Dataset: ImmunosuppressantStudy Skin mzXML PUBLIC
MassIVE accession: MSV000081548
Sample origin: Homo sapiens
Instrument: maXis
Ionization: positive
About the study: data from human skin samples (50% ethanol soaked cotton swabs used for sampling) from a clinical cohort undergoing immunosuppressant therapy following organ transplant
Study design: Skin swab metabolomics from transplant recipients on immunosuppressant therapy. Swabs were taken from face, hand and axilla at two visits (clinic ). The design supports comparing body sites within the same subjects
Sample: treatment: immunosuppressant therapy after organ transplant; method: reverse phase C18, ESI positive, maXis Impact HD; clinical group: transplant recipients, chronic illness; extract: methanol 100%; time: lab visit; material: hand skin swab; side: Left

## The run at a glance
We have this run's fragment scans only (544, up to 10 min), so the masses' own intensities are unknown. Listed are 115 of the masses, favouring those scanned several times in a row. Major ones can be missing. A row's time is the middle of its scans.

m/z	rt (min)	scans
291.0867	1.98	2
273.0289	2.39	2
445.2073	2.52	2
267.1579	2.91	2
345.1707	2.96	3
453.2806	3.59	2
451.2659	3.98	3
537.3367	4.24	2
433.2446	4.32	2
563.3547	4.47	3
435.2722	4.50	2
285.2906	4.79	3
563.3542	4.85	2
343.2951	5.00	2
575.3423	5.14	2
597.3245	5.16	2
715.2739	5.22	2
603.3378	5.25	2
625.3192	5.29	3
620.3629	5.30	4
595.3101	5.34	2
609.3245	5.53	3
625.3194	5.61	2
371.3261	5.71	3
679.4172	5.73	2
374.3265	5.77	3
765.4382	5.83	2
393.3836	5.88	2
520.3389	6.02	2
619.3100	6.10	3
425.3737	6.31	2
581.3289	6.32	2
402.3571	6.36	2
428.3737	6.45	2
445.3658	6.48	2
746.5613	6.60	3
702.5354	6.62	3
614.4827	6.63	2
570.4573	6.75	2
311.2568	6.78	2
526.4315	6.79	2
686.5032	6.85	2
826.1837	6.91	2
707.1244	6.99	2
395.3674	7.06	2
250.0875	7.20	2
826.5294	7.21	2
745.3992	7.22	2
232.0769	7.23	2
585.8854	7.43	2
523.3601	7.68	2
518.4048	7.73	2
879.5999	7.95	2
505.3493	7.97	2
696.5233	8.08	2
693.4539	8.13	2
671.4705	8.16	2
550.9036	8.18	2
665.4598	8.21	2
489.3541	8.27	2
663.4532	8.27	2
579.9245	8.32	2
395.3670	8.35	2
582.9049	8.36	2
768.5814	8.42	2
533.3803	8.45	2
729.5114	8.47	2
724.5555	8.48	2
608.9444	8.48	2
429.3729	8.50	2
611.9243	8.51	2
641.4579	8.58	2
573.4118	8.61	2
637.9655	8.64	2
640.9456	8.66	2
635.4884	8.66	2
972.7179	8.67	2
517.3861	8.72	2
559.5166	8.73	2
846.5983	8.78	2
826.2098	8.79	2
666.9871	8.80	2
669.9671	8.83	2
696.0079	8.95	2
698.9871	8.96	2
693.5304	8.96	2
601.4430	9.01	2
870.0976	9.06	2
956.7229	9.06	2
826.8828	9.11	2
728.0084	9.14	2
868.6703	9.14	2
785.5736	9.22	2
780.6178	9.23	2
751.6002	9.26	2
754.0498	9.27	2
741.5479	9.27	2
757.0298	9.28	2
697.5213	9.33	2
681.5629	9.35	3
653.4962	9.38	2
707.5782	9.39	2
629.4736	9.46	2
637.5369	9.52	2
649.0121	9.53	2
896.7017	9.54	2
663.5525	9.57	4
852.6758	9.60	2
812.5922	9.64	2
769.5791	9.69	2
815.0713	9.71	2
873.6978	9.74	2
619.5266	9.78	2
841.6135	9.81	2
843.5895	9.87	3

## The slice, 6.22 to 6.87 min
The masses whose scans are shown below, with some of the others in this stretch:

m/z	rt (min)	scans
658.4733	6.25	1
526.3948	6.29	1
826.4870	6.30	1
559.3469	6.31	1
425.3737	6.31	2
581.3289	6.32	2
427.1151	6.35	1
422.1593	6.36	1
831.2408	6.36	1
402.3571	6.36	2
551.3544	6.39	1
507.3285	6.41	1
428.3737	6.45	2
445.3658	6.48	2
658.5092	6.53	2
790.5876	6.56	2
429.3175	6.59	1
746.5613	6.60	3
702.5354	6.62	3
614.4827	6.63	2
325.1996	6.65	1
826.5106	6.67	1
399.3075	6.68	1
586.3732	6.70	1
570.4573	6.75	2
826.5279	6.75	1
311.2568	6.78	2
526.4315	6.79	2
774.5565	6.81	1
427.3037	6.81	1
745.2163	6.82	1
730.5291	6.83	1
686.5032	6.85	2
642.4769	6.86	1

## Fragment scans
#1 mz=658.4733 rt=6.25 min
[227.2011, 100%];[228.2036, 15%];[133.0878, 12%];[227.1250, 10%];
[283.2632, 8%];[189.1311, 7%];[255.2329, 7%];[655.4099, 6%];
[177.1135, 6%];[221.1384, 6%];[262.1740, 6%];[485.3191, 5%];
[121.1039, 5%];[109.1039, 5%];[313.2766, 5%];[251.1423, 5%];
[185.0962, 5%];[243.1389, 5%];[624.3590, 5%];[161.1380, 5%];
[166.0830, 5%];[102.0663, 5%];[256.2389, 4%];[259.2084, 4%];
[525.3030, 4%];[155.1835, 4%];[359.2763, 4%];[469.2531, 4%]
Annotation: Tentative composition C32H68NO12+. Estimated probability 0.60.
Peaks:
- 255.2329: C16H31O2+
- 251.1423: C18H19O+
- 243.1389: C16H19O2+
- 227.2011: C14H27O2+
- 221.1384: C10H21O5+
- 185.0962: C13H13O+

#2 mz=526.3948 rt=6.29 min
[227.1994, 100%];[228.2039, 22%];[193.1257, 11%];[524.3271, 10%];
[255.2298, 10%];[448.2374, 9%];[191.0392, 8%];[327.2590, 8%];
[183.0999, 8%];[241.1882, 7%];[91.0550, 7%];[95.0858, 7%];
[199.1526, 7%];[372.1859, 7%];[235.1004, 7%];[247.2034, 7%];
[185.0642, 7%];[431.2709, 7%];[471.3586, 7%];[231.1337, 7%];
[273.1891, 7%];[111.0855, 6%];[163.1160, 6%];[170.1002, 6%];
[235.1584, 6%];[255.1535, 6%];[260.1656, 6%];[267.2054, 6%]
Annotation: Tentative composition C26H56NO9+. Estimated probability 0.58.
Candidates for C26H52O9 [M+NH4]+, with the chance of each:
- CCCCCCCCCCCC(=O)OCCOCCOCCOCCOCCOCCOCCO, p=33%
- other, p=67%
Peaks:
- 260.1656: C16H22NO2+
- 227.1994: C14H27O2+
- 95.0858: C7H11+
- 91.0550: C7H7+

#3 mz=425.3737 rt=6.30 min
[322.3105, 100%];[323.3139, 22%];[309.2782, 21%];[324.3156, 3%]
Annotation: [M+H]+ of C25H48N2O3; a weak lead is CCCCCCCCC=CCCCCCCCC(=O)NCCC[N+](C)(C)CC(=O)[O-] or something close to it. Estimated probability 0.67.
Peaks:
- 322.3105: C21H40NO+
- 309.2782: C20H37O2+

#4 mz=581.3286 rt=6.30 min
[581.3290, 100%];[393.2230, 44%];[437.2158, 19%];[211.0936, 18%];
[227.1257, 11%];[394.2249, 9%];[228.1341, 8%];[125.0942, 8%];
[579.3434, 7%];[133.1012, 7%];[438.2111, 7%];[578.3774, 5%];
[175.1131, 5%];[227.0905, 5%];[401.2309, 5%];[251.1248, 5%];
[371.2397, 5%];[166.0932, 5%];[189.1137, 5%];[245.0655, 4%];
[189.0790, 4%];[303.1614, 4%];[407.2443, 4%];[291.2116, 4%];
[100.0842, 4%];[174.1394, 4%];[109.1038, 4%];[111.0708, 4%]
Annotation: Tentative composition C29H50NaO10+.
Peaks:
- 581.3290: C29H50NaO10+ precursor
- 437.2158: C21H34NaO8+
- 407.2443: C23H35O6+
- 401.2309: C22H34NaO5+
- 393.2230: C20H34NaO6+
- 371.2397: C18H36NaO6+
- 291.2116: C22H27+
- 251.1248: C12H20NaO4+
- 245.0655: C10H13O7+
- 227.1257: C10H20NaO4+
- 211.0936: C9H16NaO4+
- 133.1012: C10H13+
- 125.0942: C6H14NaO+

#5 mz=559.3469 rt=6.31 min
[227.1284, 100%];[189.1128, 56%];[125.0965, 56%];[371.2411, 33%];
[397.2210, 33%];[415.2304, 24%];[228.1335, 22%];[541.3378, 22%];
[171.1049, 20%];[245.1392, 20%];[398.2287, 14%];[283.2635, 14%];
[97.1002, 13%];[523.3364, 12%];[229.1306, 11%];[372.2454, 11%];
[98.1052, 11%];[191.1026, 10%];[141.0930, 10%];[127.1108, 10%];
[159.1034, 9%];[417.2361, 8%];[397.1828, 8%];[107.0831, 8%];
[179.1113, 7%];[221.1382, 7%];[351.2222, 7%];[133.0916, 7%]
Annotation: Tentative composition C29H51O10+.
Peaks:
- 541.3378: C29H49O9+
- 415.2304: C21H35O8+
- 398.2287: C21H34O7+•
- 397.2210: C21H33O7+
- 371.2411: C20H35O6+
- 245.1392: C12H21O5+
- 227.1284: C12H19O4+
- 221.1382: C10H21O5+
- 189.1128: C9H17O4+
- 127.1108: C8H15O+
- 125.0965: C8H13O+
- 97.1002: C7H13+

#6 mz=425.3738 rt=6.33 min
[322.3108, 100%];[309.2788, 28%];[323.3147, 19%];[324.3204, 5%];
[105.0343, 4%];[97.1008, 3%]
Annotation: [M+H]+ of C25H48N2O3; a weak lead is CCCCCCCCC=CCCCCCCCC(=O)NCCC[N+](C)(C)CC(=O)[O-] or something close to it. Estimated probability 0.66.
Peaks:
- 322.3108: C21H40NO+
- 309.2788: C20H37O2+
- 105.0343: C7H5O+

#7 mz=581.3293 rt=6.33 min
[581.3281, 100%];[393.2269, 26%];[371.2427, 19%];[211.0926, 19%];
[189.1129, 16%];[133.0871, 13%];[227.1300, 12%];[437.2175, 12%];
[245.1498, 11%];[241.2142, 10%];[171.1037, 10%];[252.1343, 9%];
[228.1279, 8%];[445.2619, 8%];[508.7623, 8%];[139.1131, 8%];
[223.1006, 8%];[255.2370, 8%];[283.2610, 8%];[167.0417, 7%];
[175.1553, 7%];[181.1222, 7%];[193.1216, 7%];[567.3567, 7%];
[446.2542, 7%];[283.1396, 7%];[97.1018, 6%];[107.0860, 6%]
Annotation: Tentative composition C29H50NaO10+. This scan alone may not settle the call.

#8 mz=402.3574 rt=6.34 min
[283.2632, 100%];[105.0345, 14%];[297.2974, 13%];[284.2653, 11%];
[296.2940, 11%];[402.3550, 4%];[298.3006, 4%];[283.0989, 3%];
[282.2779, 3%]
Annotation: [M]+ of C23H48NO4; a weak lead is 2-hexadecanoyloxyethyl-bis(2-hydroxyethyl)-methylazanium, CCCCCCCCCCCCCCCC(=O)OCC[N+](C)(CCO)CCO or something close to it. Estimated probability 0.66.
Peaks:
- 402.3550: C23H48NO4+ precursor
- 296.2940: C19H38NO+
- 105.0345: C7H5O+

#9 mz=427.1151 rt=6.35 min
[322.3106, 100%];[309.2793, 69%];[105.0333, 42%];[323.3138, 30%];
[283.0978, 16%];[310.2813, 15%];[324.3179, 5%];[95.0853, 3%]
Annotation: Tentative composition C24H20NaO6+. Some main peaks are unassigned, so the spectrum may be mixed.

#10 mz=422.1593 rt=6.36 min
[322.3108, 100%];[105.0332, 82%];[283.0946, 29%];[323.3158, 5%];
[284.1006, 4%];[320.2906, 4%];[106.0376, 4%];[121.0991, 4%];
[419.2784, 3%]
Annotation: Tentative composition C24H24NO6+. This ion alone may not settle the call.

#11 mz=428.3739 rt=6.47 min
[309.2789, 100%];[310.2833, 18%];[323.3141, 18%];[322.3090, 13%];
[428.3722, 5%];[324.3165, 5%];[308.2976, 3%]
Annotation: The ion is C25H50NO4+. This scan alone may not settle the call. Estimated probability 0.91.
Peaks:
- 428.3722: C25H50NO4+ precursor
- 322.3090: C21H40NO+
- 309.2789: C20H37O2+

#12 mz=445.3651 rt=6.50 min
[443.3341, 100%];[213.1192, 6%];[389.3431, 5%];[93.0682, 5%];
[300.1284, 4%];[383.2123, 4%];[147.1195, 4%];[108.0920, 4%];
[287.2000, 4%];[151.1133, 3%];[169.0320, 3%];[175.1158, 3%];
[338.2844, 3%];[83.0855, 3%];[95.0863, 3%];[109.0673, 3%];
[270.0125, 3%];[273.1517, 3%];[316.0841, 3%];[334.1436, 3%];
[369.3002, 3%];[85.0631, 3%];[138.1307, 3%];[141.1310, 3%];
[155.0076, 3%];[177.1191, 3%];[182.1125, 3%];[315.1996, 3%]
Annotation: Tentative composition C29H49O3+. This scan alone may not settle the call. Some main peaks are unassigned, so the spectrum may be mixed.

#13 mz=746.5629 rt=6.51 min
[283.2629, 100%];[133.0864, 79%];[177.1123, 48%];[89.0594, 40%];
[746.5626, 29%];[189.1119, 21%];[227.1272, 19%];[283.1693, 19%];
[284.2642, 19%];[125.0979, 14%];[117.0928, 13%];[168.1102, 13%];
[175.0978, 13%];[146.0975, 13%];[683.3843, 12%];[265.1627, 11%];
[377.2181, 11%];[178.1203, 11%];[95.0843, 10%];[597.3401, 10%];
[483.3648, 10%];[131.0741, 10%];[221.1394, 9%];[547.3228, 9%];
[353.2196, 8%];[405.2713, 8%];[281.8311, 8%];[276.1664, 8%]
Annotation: [M+NH4]+ of C37H76O13; a weak lead is CCCCCCCCCCCCCOCCOCCOCCOCCOCCOCCOCCOCCOCCOCCOCCOCCO or something close to it. Estimated probability 0.51.
Candidates for C37H76O13 [M+NH4]+, with the chance of each:
- CCCCCCCCCCCCCOCCOCCOCCOCCOCCOCCOCCOCCOCCOCCOCCOCCO, p=36%
- CC(C)CCCCCCCCCCOCCOCCOCCOCCOCCOCCOCCOCCOCCOCCOCCOCCO, p=7%
- CCCCCCC(CCCCC)COCCOCCOCCOCCOCCOCCOCCOCCOCCOCCOCCOCCO, p=4%
- other, p=53%
Peaks:
- 746.5626: C37H80NO13+ precursor
- 377.2181: C18H33O8+
- 283.1693: C19H23O2+
- 227.1272: C12H19O4+
- 221.1394: C10H21O5+
- 189.1119: C9H17O4+
- 177.1123: C8H17O4+
- 133.0864: C6H13O3+
- 89.0594: C4H9O2+

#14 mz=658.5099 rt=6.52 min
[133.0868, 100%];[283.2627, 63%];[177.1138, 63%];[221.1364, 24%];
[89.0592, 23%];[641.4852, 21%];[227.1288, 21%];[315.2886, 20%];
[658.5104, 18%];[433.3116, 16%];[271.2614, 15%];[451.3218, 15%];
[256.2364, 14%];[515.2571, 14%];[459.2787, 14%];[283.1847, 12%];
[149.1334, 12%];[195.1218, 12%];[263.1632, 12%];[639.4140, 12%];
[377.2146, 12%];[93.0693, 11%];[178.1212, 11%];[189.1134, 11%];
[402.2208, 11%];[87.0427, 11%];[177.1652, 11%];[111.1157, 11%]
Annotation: The ion is C33H72NO11+. Estimated probability 0.99.
Peaks:
- 658.5104: C33H72NO11+ precursor
- 641.4852: C33H69O11+
- 459.2787: C20H43O11+
- 315.2886: C19H39O3+
- 263.1632: C16H23O3+
- 227.1288: C12H19O4+
- 195.1218: C8H19O5+
- 189.1134: C9H17O4+
- 177.1138: C11H15NO+•
- 149.1334: C11H17+
- 133.0868: C6H13O3+
- 93.0693: C7H9+
- 89.0592: C4H9O2+

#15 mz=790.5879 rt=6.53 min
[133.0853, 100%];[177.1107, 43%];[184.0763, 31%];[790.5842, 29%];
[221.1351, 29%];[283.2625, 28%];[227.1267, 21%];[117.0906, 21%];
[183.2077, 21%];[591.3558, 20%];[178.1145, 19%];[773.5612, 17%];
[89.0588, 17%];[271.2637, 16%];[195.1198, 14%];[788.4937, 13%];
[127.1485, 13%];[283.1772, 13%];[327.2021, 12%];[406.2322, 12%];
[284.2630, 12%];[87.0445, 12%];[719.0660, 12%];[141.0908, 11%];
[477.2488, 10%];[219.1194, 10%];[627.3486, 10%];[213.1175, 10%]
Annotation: Precursor loses NH3 to 773.5612. By mass alone: 127.1485 C9H19+, 89.0588 C4H9O2+, 87.0445 C4H7O2+. Possible markers: 89.0588 (polyethylene glycol unit).

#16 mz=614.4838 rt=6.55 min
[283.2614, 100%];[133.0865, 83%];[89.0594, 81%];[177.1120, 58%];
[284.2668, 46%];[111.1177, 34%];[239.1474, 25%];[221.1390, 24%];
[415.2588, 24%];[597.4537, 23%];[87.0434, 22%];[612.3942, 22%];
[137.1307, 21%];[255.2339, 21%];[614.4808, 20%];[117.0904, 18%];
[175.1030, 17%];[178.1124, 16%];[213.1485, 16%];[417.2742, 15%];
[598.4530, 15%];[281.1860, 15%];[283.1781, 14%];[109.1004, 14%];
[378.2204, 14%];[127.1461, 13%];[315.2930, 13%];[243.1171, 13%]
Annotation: Ion C31H68NO10+, likely [M+NH4]+ of C31H64O10; structure open.

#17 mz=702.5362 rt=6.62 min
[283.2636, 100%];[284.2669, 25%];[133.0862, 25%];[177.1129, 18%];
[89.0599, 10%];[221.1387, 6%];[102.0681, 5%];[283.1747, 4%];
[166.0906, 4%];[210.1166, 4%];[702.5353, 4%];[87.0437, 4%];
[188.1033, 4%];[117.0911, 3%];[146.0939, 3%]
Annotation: [M+NH4]+ of C35H72O12; a weak lead is CCCCCCCCCCCCCOCCOCCOCCOCCOCCOCCOCCOCCOCCOCCOCCO or something close to it. Estimated probability 0.50.
Candidates for C35H72O12 [M+NH4]+, with the chance of each:
- CCCCCCCCCCCCCOCCOCCOCCOCCOCCOCCOCCOCCOCCOCCOCCO, p=39%
- CC(C)CCCCCCCCCCOCCOCCOCCOCCOCCOCCOCCOCCOCCOCCOCCO, p=7%
- other, p=54%
Peaks:
- 702.5353: C35H76NO12+ precursor
- 283.1747: C12H27O7+
- 221.1387: C10H21O5+
- 177.1129: C8H17O4+
- 133.0862: C6H13O3+
- 89.0599: C4H9O2+

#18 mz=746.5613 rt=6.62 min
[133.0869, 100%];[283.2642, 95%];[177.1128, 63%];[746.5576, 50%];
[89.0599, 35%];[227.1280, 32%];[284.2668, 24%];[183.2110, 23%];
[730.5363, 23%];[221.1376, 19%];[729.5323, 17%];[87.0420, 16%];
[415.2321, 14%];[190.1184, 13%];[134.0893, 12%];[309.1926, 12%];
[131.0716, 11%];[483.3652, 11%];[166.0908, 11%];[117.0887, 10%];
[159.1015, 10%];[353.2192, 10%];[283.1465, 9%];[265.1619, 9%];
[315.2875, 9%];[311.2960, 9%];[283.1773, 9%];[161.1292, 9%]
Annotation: [M+NH4]+ of C37H76O13; a weak lead is CCCCCCCCCCCCCOCCOCCOCCOCCOCCOCCOCCOCCOCCOCCOCCOCCO or something close to it. Estimated probability 0.51. Class: Organooxygen compounds.
Candidates for C37H76O13 [M+NH4]+, with the chance of each:
- CCCCCCCCCCCCCOCCOCCOCCOCCOCCOCCOCCOCCOCCOCCOCCOCCO, p=36%
- CC(C)CCCCCCCCCCOCCOCCOCCOCCOCCOCCOCCOCCOCCOCCOCCOCCO, p=7%
- CCCCCCC(CCCCC)COCCOCCOCCOCCOCCOCCOCCOCCOCCOCCOCCOCCO, p=4%
- other, p=53%
Peaks:
- 746.5576: C37H80NO13+ precursor
- 729.5323: C37H77O13+
- 315.2875: C19H39O3+
- 311.2960: C20H39O2+
- 309.1926: C14H29O7+
- 283.1465: C22H19+
- 227.1280: C12H19O4+
- 221.1376: C10H21O5+
- 183.2110: C13H27+
- 177.1128: C8H17O4+
- 159.1015: C8H15O3+
- 133.0869: C6H13O3+
- 89.0599: C4H9O2+

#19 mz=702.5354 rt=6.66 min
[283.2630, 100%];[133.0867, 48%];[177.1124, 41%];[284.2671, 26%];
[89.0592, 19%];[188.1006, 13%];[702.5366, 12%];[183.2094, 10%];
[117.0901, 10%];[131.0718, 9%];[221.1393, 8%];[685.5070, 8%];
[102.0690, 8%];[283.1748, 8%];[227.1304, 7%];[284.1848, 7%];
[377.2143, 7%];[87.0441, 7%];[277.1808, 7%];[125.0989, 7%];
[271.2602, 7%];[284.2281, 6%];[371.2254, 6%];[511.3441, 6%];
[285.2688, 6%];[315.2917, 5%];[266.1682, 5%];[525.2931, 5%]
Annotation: [M+NH4]+ of C35H72O12; a weak lead is CCCCCCCCCCCCCOCCOCCOCCOCCOCCOCCOCCOCCOCCOCCOCCO or something close to it. Estimated probability 0.50. Class: Organooxygen compounds.
Candidates for C35H72O12 [M+NH4]+, with the chance of each:
- CCCCCCCCCCCCCOCCOCCOCCOCCOCCOCCOCCOCCOCCOCCOCCO, p=39%
- CC(C)CCCCCCCCCCOCCOCCOCCOCCOCCOCCOCCOCCOCCOCCOCCO, p=7%
- other, p=54%
Peaks:
- 702.5366: C35H76NO12+ precursor
- 685.5070: C35H73O12+
- 284.1848: C15H26NO4+
- 283.1748: C12H27O7+
- 277.1808: C17H25O3+
- 221.1393: C10H21O5+
- 177.1124: C8H17O4+
- 133.0867: C6H13O3+
- 117.0901: C6H13O2+
- 89.0592: C4H9O2+
- 87.0441: C4H7O2+

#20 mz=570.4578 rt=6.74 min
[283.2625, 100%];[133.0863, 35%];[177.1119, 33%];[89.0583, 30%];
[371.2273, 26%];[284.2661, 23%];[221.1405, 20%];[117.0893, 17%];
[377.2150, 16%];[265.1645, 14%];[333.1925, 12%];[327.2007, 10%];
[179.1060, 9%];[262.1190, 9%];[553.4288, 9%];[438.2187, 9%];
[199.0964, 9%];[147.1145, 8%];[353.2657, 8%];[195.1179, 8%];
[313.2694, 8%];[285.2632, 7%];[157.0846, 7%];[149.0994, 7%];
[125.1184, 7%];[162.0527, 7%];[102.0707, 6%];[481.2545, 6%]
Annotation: Tentative composition C29H64NO9+. Estimated probability 0.59.
Peaks:
- 553.4288: C29H61O9+
- 371.2273: C16H35O9+
- 327.2007: C14H31O8+
- 265.1645: C12H25O6+
- 221.1405: C13H19NO2+•
- 199.0964: C10H15O4+
- 195.1179: C15H15+
- 179.1060: C11H15O2+
- 177.1119: C8H17O4+
- 133.0863: C6H13O3+

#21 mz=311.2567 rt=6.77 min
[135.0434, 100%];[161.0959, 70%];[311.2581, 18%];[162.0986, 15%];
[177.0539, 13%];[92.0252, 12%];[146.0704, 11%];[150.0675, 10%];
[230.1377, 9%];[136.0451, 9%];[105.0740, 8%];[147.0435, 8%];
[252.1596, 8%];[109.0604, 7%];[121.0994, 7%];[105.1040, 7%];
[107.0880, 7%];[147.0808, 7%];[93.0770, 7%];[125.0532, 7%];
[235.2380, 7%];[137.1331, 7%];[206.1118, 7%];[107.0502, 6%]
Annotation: By mass alone: 137.1331 C10H17+, 107.0502 C7H7O+.

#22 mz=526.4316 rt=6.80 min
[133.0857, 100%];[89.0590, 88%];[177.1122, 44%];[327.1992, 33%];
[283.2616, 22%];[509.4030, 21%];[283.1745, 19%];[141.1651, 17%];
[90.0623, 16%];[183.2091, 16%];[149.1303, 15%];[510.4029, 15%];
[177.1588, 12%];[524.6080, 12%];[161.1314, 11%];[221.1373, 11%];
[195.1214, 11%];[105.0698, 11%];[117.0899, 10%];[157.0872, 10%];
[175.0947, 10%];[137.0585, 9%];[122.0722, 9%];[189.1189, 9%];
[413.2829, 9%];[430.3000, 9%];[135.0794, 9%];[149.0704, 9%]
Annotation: Tentative composition C27H60NO8+. Estimated probability 0.68. Class: Organooxygen compounds.
Peaks:
- 510.4029: C26H56NO8+
- 509.4030: C27H57O8+
- 283.1745: C12H27O7+
- 105.0698: C8H9+

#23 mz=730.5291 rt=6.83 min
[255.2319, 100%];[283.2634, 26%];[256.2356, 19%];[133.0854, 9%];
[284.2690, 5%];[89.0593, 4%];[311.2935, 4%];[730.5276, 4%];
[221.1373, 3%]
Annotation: Likely CCCCCCCCCCCCCC(=O)OCCOCCOCCOCCOCCOCCOCCOCCOCCOCCOCCO or a close isomer (C36H72O13, [M+NH4]+). Estimated probability 0.70. Class: Fatty Acyls.
Peaks:
- 730.5276: C36H76NO13+ precursor
- 255.2319: C16H31O2+
- 133.0854: C6H13O3+
- 89.0593: C4H9O2+

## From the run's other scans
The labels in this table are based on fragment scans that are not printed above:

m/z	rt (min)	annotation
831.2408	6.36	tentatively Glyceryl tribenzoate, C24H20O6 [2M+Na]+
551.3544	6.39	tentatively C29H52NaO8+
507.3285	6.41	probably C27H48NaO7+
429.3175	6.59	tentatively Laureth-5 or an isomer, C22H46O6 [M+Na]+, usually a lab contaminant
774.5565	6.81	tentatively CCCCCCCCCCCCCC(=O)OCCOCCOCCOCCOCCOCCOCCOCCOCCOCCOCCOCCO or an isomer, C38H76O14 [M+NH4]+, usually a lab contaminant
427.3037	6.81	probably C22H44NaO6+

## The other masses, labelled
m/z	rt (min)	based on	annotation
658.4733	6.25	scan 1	tentatively C32H68NO12+
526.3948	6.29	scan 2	tentatively C26H56NO9+
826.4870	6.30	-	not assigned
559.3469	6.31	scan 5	tentatively C29H51O10+
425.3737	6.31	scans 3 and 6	tentatively CCCCCCCCC=CCCCCCCCC(=O)NCCC[N+](C)(C)CC(=O)[O-] or an isomer, C25H48N2O3 [M+H]+, usually a lab contaminant
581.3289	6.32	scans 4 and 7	tentatively C29H50NaO10+
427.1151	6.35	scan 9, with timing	probably [M+Na]+ of the molecule that gives 831.2408 (tentatively Glyceryl tribenzoate)
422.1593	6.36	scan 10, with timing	probably [M+NH4]+ of the molecule that gives 831.2408 (tentatively Glyceryl tribenzoate)
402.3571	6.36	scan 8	tentatively 2-hexadecanoyloxyethyl-bis(2-hydroxyethyl)-methylazanium or an isomer, C23H48NO4 [M]+, usually a lab contaminant
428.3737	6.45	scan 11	probably C25H50NO4+
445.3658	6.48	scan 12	tentatively C29H49O3+ (the spectrum may be mixed)
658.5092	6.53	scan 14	C33H72NO11+, in a PEG-type series, so probably a contaminant
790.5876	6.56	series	likely a PEG-type polymer or detergent, in a series 44.026 Da apart in neutral mass
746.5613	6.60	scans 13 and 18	tentatively CCCCCCCCCCCCCOCCOCCOCCOCCOCCOCCOCCOCCOCCOCCOCCOCCO or an isomer, C37H76O13 [M+NH4]+, usually a lab contaminant
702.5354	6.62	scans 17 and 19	tentatively CCCCCCCCCCCCCOCCOCCOCCOCCOCCOCCOCCOCCOCCOCCOCCO or an isomer, C35H72O12 [M+NH4]+, usually a lab contaminant
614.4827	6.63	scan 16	probably C31H64O10 [M+NH4]+, in a PEG-type series, so probably a contaminant
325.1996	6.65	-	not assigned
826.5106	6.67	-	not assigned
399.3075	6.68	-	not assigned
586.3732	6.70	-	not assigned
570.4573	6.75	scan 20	tentatively C29H64NO9+, in a PEG-type series, so probably a contaminant
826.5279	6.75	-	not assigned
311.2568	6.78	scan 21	not assigned
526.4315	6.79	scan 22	tentatively C27H60NO8+, in a PEG-type series, so probably a contaminant
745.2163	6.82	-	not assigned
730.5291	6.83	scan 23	likely CCCCCCCCCCCCCC(=O)OCCOCCOCCOCCOCCOCCOCCOCCOCCOCCOCCO or an isomer, C36H72O13 [M+NH4]+, usually a lab contaminant
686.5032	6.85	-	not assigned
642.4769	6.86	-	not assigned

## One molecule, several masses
- At 6.36 min, 3 masses probably come from one molecule, tentatively Glyceryl tribenzoate (C24H20O6): 831.2408 [2M+Na]+, 427.1151 [M+Na]+ and 422.1593 [M+NH4]+.